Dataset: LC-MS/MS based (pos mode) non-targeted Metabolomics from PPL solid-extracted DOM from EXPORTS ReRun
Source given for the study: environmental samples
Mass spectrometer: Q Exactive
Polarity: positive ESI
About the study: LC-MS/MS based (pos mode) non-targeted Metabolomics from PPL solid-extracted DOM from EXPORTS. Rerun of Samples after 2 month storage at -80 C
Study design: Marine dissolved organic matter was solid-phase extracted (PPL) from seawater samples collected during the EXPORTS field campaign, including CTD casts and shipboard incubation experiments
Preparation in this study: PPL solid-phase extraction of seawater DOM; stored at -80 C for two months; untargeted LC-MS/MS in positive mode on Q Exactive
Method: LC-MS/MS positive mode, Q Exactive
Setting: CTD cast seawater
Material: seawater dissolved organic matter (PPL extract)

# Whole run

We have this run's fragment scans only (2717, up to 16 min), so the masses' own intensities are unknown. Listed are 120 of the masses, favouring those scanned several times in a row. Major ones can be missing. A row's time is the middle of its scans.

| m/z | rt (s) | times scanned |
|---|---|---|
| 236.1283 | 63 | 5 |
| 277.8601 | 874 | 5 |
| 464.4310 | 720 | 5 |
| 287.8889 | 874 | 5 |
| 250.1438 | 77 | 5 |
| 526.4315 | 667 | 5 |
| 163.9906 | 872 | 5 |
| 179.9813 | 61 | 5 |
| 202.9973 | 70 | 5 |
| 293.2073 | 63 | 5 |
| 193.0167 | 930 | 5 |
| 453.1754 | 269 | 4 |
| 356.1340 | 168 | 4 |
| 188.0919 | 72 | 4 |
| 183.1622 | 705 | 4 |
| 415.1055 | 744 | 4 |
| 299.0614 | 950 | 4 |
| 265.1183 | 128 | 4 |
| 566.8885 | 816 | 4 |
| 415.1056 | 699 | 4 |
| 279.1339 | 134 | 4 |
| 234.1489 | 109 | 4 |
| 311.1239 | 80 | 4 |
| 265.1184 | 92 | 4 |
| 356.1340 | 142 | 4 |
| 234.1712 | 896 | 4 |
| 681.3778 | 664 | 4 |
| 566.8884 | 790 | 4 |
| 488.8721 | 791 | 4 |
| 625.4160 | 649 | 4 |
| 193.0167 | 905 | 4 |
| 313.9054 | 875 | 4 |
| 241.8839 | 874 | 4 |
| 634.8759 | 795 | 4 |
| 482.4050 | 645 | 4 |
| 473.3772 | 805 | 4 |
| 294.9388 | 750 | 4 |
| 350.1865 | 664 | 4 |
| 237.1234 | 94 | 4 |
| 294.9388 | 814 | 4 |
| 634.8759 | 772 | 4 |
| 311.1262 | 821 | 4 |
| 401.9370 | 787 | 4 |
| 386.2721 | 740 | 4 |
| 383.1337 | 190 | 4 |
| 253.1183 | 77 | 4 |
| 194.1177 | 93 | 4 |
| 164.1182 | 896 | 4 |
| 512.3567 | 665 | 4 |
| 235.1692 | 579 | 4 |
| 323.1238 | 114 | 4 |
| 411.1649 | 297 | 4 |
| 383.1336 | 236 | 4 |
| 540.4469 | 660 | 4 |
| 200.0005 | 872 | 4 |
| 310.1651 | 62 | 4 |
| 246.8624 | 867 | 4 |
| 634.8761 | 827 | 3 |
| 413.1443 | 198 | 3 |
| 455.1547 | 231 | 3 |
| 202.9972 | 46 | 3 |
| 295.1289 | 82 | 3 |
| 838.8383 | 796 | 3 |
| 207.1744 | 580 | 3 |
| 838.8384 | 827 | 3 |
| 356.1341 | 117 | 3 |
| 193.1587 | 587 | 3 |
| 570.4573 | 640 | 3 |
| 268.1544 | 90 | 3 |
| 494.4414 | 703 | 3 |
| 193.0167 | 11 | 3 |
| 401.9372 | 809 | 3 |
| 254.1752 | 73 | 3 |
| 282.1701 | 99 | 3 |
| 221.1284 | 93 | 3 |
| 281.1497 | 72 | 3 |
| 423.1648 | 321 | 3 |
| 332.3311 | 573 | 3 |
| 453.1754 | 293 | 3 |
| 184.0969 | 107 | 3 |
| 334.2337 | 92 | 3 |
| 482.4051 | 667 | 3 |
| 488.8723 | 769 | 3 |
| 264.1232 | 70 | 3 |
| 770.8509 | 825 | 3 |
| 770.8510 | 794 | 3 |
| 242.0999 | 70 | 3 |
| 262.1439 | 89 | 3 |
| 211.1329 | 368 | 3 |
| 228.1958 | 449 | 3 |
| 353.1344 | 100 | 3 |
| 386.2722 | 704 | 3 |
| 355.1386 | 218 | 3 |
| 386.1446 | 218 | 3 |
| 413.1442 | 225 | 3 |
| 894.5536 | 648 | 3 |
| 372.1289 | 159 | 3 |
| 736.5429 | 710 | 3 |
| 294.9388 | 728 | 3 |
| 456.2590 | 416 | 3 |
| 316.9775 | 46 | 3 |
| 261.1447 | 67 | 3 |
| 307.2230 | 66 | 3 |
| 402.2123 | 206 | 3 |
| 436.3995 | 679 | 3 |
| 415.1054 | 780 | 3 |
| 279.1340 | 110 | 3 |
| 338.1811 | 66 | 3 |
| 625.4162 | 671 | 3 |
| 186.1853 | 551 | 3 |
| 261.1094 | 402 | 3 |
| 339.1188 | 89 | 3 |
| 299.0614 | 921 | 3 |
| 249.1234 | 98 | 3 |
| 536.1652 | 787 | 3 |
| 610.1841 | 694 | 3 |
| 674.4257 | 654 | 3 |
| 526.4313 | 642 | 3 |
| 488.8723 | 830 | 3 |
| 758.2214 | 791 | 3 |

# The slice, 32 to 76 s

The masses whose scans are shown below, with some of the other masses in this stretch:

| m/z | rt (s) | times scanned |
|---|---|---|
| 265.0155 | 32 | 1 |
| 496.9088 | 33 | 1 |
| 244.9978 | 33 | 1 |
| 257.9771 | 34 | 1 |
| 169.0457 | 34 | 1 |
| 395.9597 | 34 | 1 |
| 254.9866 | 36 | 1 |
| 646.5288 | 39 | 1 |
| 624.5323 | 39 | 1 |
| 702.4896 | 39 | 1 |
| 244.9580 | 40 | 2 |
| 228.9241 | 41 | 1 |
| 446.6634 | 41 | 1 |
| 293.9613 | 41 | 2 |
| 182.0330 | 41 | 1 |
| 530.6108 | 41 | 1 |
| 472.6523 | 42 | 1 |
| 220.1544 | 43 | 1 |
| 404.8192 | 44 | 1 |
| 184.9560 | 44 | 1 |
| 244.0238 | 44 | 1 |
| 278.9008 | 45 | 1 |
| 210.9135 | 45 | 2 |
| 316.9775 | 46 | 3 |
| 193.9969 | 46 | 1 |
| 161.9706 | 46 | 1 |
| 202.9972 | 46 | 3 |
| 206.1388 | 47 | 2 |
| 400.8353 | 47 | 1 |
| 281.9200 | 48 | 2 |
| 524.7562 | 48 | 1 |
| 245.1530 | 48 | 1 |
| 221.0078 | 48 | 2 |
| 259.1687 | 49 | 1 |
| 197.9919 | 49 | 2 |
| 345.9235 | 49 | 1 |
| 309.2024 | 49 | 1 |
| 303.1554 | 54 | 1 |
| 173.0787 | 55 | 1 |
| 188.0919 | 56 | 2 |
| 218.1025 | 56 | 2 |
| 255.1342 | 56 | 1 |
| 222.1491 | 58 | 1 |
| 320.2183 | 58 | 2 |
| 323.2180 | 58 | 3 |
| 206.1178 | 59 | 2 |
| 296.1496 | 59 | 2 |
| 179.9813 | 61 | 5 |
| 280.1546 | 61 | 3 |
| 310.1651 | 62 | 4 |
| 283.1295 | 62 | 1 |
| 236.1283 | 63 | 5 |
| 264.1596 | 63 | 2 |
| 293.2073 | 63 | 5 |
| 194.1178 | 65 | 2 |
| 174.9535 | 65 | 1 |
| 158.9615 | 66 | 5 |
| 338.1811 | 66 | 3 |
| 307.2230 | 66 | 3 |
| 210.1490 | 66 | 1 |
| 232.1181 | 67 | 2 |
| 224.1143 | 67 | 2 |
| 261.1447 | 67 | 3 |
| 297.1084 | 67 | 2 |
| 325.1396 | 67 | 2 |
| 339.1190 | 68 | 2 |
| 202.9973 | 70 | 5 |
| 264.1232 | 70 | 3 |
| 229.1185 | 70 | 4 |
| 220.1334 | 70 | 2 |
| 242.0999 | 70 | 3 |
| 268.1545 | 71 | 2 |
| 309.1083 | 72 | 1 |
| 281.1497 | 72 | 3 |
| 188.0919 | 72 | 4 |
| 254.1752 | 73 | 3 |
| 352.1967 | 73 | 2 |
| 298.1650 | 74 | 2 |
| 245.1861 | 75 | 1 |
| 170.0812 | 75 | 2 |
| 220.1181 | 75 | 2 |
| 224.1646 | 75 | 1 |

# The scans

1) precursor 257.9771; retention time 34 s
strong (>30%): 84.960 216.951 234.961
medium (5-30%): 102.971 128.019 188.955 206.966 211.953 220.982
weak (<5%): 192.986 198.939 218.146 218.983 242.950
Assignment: Reads as inorganic or metal-containing ion.

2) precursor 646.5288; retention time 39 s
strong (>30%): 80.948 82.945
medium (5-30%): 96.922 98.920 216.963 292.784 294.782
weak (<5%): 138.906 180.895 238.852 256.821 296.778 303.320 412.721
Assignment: Reads as inorganic or metal-containing ion.

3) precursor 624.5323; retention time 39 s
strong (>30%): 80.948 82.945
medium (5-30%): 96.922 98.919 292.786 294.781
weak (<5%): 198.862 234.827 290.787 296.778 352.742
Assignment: Reads as inorganic or metal-containing ion.

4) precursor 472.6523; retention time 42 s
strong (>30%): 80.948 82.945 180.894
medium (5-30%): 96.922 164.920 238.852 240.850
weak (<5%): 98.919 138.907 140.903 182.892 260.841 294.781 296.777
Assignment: Reads as inorganic or metal-containing ion.

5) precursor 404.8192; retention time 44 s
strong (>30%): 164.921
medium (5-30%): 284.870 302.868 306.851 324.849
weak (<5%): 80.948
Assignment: Reads as inorganic or metal-containing ion.

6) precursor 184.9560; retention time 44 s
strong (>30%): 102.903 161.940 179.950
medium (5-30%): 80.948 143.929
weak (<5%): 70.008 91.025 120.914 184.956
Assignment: Reads as inorganic or metal-containing ion.

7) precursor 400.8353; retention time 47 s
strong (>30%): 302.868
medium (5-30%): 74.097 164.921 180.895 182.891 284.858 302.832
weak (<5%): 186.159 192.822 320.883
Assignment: Reads as inorganic or metal-containing ion.

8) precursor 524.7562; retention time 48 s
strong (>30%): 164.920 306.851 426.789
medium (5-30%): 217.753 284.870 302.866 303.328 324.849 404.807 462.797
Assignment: Reads as inorganic or metal-containing ion.

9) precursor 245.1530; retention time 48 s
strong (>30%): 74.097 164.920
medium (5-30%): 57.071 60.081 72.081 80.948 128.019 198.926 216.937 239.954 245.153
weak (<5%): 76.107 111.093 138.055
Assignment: By mass alone: 74.097 C4H12N+, 72.081 C4H10N+.

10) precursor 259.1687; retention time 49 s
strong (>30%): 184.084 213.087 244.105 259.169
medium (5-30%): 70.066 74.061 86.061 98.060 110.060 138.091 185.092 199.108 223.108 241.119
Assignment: By mass alone: 70.066 C4H8N+. Possible markers: 70.066 (proline immonium).

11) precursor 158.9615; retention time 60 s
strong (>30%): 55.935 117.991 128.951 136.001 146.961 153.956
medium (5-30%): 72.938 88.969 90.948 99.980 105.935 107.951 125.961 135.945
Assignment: Reads as salt cluster ion.

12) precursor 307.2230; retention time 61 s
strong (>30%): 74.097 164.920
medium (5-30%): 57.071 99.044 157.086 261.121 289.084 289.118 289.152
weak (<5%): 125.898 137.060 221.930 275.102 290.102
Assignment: By mass alone: 99.044 C5H7O2+, 74.097 C4H12N+, 57.071 C4H9+.

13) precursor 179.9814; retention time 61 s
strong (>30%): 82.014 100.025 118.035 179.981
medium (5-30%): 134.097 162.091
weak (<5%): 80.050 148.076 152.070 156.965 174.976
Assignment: Mass differences fit SO3 to 100.025.

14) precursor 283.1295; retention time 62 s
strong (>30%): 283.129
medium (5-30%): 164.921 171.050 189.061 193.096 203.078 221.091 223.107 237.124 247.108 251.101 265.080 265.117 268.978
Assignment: Best ion formula, uncertain: C13H19N2O5+. A better scan would help confirm this.

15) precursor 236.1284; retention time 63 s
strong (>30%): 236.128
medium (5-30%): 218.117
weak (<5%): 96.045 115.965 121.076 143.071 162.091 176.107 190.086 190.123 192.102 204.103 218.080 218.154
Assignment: Best ion formula, uncertain: C13H18NO3+.
Assigned peaks: 236.128 = precursor; 218.117 = C13H16NO2+ (H2O lost); 204.103 = C12H14NO2+ (CH4O lost); 192.102 = C11H14NO2+ (C2H4O lost); 190.123 = C12H16NO+ (CH2O2 lost); 176.107 = C11H14NO+ (C2H4O2 lost); 162.091 = C10H12NO+ (C3H6O2 lost); 143.071 = C7H11O3+ (C6H7N lost); 96.045 = C5H6NO+

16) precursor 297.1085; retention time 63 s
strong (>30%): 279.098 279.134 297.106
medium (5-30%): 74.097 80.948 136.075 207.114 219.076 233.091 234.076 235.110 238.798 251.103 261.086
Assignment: Composition C13H17N2O6+; not identified further. A better scan would help confirm this.

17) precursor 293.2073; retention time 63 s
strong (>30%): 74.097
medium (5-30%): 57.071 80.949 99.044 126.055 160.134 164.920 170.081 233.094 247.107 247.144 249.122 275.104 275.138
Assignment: Candidate ion formulas, none certain: C13H29N2O5+, score 0.17. By mass alone: 160.134 C8H18NO2+, 99.044 C5H7O2+, 74.097 C4H12N+.

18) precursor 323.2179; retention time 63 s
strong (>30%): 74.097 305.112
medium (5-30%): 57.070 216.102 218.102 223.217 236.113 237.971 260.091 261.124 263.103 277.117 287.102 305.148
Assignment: By mass alone: 74.097 C4H12N+, 57.070 C4H9+.

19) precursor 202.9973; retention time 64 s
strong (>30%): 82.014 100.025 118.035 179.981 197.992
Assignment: Probably not a sample metabolite as such: magnesium adduct ion, MgC4H7N2O4S+.

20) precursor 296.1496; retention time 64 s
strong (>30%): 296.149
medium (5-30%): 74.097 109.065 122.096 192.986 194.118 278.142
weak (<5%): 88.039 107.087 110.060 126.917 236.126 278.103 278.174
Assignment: Best ion formula, uncertain: C15H22NO5+. This ion alone may not settle the call.
Assigned peaks: 296.149 = precursor; 194.118 = C11H16NO2+; 122.096 = C8H12N+; 110.060 = C6H8NO+; 109.065 = C7H9O+; 88.039 = C3H6NO2+; 74.097 = C4H12N+

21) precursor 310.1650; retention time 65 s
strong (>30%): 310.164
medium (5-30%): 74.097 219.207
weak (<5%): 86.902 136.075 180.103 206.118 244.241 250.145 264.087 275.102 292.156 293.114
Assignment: Best ion formula, uncertain: C16H24NO5+.
Assigned peaks: 310.164 = precursor; 250.145 = C14H20NO3+ (C2H4O2 lost); 206.118 = C12H16NO2+; 180.103 = C10H14NO2+; 136.075 = C8H10NO+; 74.097 = C4H12N+

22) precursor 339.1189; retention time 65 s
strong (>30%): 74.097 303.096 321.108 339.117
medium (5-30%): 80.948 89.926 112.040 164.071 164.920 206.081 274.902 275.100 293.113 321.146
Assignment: Best ion formula, uncertain: C15H19N2O7+. A better scan would help confirm this.

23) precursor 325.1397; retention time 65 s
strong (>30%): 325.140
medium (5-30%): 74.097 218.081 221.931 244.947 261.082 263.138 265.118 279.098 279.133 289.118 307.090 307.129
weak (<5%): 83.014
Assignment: Best ion formula, uncertain: C15H21N2O6+.
Assigned peaks: 325.140 = precursor; 307.129 = C15H19N2O5+ (H2O lost); 289.118 = C15H17N2O4+ (2 H2O lost); 279.098 = C13H15N2O5+ (C2H6O lost); 265.118 = C13H17N2O4+ (C2H4O2 lost); 218.081 = C12H12NO3+; 83.014 = C4H3O2+; 74.097 = C4H12N+

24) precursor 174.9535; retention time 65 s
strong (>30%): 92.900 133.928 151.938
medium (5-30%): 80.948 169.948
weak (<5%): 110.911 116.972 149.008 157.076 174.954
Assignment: Reads as inorganic or metal-containing ion.

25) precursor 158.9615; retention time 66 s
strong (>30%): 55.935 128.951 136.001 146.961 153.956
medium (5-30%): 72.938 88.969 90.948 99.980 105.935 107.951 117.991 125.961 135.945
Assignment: Reads as salt cluster ion.

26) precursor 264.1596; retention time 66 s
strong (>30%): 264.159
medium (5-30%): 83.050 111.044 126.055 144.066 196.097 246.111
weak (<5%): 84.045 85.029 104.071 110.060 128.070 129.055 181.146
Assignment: Composition C15H22NO3+; not identified further.
Assigned peaks: 264.159 = precursor; 196.097 = C10H14NO3+ (C5H8 lost); 144.066 = C6H10NO3+; 129.055 = C6H9O3+; 128.070 = C6H10NO2+; 126.055 = C6H8NO2+; 111.044 = C6H7O2+; 110.060 = C6H8NO+; 104.071 = C4H10NO2+; 85.029 = C4H5O2+; 84.045 = C4H6NO+; 83.050 = C5H7O+

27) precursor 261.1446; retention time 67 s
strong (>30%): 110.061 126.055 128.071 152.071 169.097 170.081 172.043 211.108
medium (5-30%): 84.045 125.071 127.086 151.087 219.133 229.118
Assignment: Likely formula C11H20N2O5 ([M+H]+, ion C11H21N2O5+).
Assigned peaks: 229.118 = C10H17N2O4+ (CH4O lost); 211.108 = C10H15N2O3+; 170.081 = C8H12NO3+ (C3H9NO2 lost); 169.097 = C8H13N2O2+ (C3H8O3 lost); 152.071 = C8H10NO2+; 151.087 = C8H11N2O+; 128.071 = C6H10NO2+; 127.086 = C6H11N2O+; 126.055 = C6H8NO2+; 125.071 = C6H9N2O+; 110.061 = C6H8NO+; 84.045 = C4H6NO+

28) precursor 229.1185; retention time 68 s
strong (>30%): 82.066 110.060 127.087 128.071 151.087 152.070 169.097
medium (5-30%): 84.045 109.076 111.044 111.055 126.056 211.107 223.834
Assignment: Composition C10H17N2O4+; not identified further.
Assigned peaks: 211.107 = C10H15N2O3+ (H2O lost); 169.097 = C8H13N2O2+ (C2H4O2 lost); 152.070 = C8H10NO2+ (C2H7NO2 lost); 151.087 = C8H11N2O+ (C2H6O3 lost); 128.071 = C6H10NO2+; 127.087 = C6H11N2O+; 126.056 = C6H8NO2+; 111.055 = C5H7N2O+; 111.044 = C6H7O2+; 110.060 = C6H8NO+; 109.076 = C6H9N2+; 84.045 = C4H6NO+; 82.066 = C5H8N+

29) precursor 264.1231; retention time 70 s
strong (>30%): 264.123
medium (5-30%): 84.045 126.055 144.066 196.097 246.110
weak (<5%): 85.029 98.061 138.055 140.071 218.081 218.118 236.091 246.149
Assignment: Likely formula C14H17NO4 ([M+H]+, ion C14H18NO4+).
Assigned peaks: 264.123 = precursor; 218.118 = C13H16NO2+ (CH2O2 lost); 218.081 = C12H12NO3+ (C2H6O lost); 196.097 = C10H14NO3+ (C4H4O lost); 144.066 = C6H10NO3+; 140.071 = C7H10NO2+; 138.055 = C7H8NO2+; 126.055 = C6H8NO2+; 98.061 = C5H8NO+; 85.029 = C4H5O2+; 84.045 = C4H6NO+

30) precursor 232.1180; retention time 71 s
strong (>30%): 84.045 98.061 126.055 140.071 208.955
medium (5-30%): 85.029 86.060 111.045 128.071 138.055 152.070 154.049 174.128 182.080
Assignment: Best ion formula, uncertain: C10H18NO5+.
Assigned peaks: 154.049 = C7H8NO3+; 152.070 = C8H10NO2+; 140.071 = C7H10NO2+ (C3H8O3 lost); 138.055 = C7H8NO2+; 128.071 = C6H10NO2+; 126.055 = C6H8NO2+; 111.045 = C6H7O2+; 98.061 = C5H8NO+; 86.060 = C4H8NO+; 85.029 = C4H5O2+; 84.045 = C4H6NO+

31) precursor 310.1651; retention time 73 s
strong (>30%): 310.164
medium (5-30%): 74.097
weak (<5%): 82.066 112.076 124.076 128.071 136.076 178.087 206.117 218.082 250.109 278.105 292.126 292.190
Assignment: Composition C16H24NO5+; not identified further. This ion alone may not settle the call.
Assigned peaks: 310.164 = precursor; 250.109 = C13H16NO4+ (C3H8O lost); 178.087 = C10H12NO2+; 136.076 = C8H10NO+; 128.071 = C6H10NO2+; 124.076 = C7H10NO+; 112.076 = C6H10NO+; 82.066 = C5H8N+; 74.097 = C4H12N+

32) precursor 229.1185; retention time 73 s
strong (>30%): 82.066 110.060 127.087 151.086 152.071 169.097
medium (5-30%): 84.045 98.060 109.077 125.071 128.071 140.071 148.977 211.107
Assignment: Composition C10H17N2O4+; not identified further.
Assigned peaks: 211.107 = C10H15N2O3+ (H2O lost); 169.097 = C8H13N2O2+ (C2H4O2 lost); 152.071 = C8H10NO2+ (C2H7NO2 lost); 151.086 = C8H11N2O+ (C2H6O3 lost); 140.071 = C7H10NO2+ (C3H7NO2 lost); 128.071 = C6H10NO2+; 127.087 = C6H11N2O+; 125.071 = C6H9N2O+; 110.060 = C6H8NO+; 109.077 = C6H9N2+; 98.060 = C5H8NO+; 84.045 = C4H6NO+; 82.066 = C5H8N+
Chance of each structure for C10H18N2O5 [M+H-H2O]+: CC(=O)NC1C(O)OC(C)C(O)C1NC(C)=O: 0.05; 2,4-diacetamido-2,4,6-trideoxy-altrose, CC(=O)NC1C(C)OC(O)C(NC(C)=O)C1O: 0.05; other: 0.90

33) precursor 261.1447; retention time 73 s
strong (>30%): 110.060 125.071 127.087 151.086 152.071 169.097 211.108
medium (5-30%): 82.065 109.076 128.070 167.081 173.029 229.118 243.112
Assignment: Likely formula C11H20N2O5 ([M+H]+, ion C11H21N2O5+). Likely class: Organooxygen compounds.
Assigned peaks: 243.112 = C11H17NO5+•; 229.118 = C10H17N2O4+ (CH4O lost); 211.108 = C10H15N2O3+; 169.097 = C8H13N2O2+ (C3H8O3 lost); 167.081 = C8H11N2O2+; 152.071 = C8H10NO2+; 151.086 = C8H11N2O+; 128.070 = C6H10NO2+; 127.087 = C6H11N2O+; 125.071 = C6H9N2O+; 110.060 = C6H8NO+; 109.076 = C6H9N2+; 82.065 = C5H8N+

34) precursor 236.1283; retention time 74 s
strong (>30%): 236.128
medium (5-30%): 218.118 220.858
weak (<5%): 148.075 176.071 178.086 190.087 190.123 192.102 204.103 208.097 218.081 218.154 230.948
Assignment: Composition C13H18NO3+; not identified further.
Assigned peaks: 236.128 = precursor; 218.118 = C13H16NO2+ (H2O lost); 208.097 = C11H14NO3+ (C2H4 lost); 204.103 = C12H14NO2+ (CH4O lost); 192.102 = C11H14NO2+ (C2H4O lost); 190.123 = C12H16NO+ (CH2O2 lost); 190.087 = C11H12NO2+ (C2H6O lost); 178.086 = C10H12NO2+ (C3H6O lost); 176.071 = C10H10NO2+ (C3H8O lost); 148.075 = C9H10NO+ (C4H8O2 lost)

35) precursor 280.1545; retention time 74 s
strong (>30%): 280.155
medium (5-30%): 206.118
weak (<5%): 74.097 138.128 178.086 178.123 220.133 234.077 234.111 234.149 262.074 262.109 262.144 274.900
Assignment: Composition C15H22NO4+; not identified further.
Assigned peaks: 280.155 = precursor; 262.144 = C15H20NO3+ (H2O lost); 234.149 = C14H20NO2+ (CH2O2 lost); 206.118 = C12H16NO2+ (C3H6O2 lost); 178.123 = C11H16NO+; 178.086 = C10H12NO2+; 138.128 = C9H16N+; 74.097 = C4H12N+

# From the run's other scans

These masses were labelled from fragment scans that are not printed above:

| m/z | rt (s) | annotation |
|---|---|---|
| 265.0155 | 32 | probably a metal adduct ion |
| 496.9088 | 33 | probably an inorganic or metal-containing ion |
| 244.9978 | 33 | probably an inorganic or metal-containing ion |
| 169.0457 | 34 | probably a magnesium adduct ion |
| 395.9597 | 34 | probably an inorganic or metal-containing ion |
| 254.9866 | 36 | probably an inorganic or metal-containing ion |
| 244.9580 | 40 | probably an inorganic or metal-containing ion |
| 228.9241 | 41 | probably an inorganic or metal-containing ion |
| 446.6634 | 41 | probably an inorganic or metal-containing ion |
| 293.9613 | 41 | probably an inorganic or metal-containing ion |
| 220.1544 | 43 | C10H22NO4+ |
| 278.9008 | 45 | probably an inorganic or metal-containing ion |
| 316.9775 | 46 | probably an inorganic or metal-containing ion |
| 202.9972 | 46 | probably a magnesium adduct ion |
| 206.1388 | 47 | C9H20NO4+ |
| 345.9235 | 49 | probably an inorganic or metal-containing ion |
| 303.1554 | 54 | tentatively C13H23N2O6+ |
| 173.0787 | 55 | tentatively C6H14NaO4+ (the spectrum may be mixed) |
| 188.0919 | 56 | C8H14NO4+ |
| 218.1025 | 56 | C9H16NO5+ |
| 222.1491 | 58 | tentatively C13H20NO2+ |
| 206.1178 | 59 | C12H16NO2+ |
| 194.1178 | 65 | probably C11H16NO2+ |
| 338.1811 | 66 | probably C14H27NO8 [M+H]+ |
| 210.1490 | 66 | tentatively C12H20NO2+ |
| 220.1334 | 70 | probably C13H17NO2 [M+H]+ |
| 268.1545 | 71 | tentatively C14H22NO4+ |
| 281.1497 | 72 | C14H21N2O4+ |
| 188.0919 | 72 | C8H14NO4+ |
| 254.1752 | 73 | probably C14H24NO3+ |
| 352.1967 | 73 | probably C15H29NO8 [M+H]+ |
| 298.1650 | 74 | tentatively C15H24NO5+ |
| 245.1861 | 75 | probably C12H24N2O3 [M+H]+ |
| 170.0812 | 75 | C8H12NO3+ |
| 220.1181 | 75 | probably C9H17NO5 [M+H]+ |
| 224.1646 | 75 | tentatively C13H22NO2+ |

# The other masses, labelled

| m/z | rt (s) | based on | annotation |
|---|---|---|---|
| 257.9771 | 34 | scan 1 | probably an inorganic or metal-containing ion |
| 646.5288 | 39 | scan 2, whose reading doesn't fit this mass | unassigned |
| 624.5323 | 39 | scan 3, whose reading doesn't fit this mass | unassigned |
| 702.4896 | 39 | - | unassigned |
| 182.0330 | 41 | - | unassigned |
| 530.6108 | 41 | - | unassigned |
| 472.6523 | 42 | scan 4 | probably an inorganic or metal-containing ion |
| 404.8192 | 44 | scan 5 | probably an inorganic or metal-containing ion |
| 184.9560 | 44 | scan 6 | probably an inorganic or metal-containing ion |
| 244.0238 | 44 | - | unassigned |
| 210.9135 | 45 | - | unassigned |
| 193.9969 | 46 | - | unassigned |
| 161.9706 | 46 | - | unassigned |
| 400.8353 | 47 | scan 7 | probably an inorganic or metal-containing ion |
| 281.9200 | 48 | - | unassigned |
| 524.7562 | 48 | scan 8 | probably an inorganic or metal-containing ion |
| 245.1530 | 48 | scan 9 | unassigned |
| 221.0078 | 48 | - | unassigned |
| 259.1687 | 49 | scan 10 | unassigned |
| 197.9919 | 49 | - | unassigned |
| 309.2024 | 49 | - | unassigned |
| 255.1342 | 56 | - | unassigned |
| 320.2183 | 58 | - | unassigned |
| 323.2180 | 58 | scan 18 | unassigned |
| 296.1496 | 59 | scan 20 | tentatively C15H22NO5+ |
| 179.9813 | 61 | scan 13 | unassigned |
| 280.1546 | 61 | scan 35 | C15H22NO4+ |
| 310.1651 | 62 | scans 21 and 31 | tentatively C16H24NO5+ |
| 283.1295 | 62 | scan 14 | tentatively C13H19N2O5+ |
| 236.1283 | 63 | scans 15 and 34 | tentatively C13H18NO3+ |
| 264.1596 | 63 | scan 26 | C15H22NO3+ |
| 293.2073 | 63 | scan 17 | unassigned |
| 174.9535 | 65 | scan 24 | probably an inorganic or metal-containing ion |
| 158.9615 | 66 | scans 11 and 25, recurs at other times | probably a salt cluster ion (perhaps background, or a peak's tail) |
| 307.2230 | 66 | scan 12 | unassigned |
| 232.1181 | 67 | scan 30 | tentatively C10H18NO5+ |
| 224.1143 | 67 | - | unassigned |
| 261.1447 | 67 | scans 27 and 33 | probably C11H20N2O5 [M+H]+ |
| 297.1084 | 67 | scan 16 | probably C13H17N2O6+ |
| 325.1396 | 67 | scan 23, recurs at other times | tentatively C15H21N2O6+ (perhaps background, or a peak's tail) |
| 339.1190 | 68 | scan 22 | tentatively C15H19N2O7+ |
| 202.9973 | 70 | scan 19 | probably a magnesium adduct ion |
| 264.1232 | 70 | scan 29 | probably C14H17NO4 [M+H]+ |
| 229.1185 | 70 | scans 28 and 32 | C10H17N2O4+ |
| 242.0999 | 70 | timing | probably [M+Na]+ of the molecule that gives 220.1181 (C9H17NO5) |
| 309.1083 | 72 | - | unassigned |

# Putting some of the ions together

- At 75 s, 2 masses probably come from one molecule, C9H17NO5: 220.1181 [M+H]+ and 242.0999 [M+Na]+.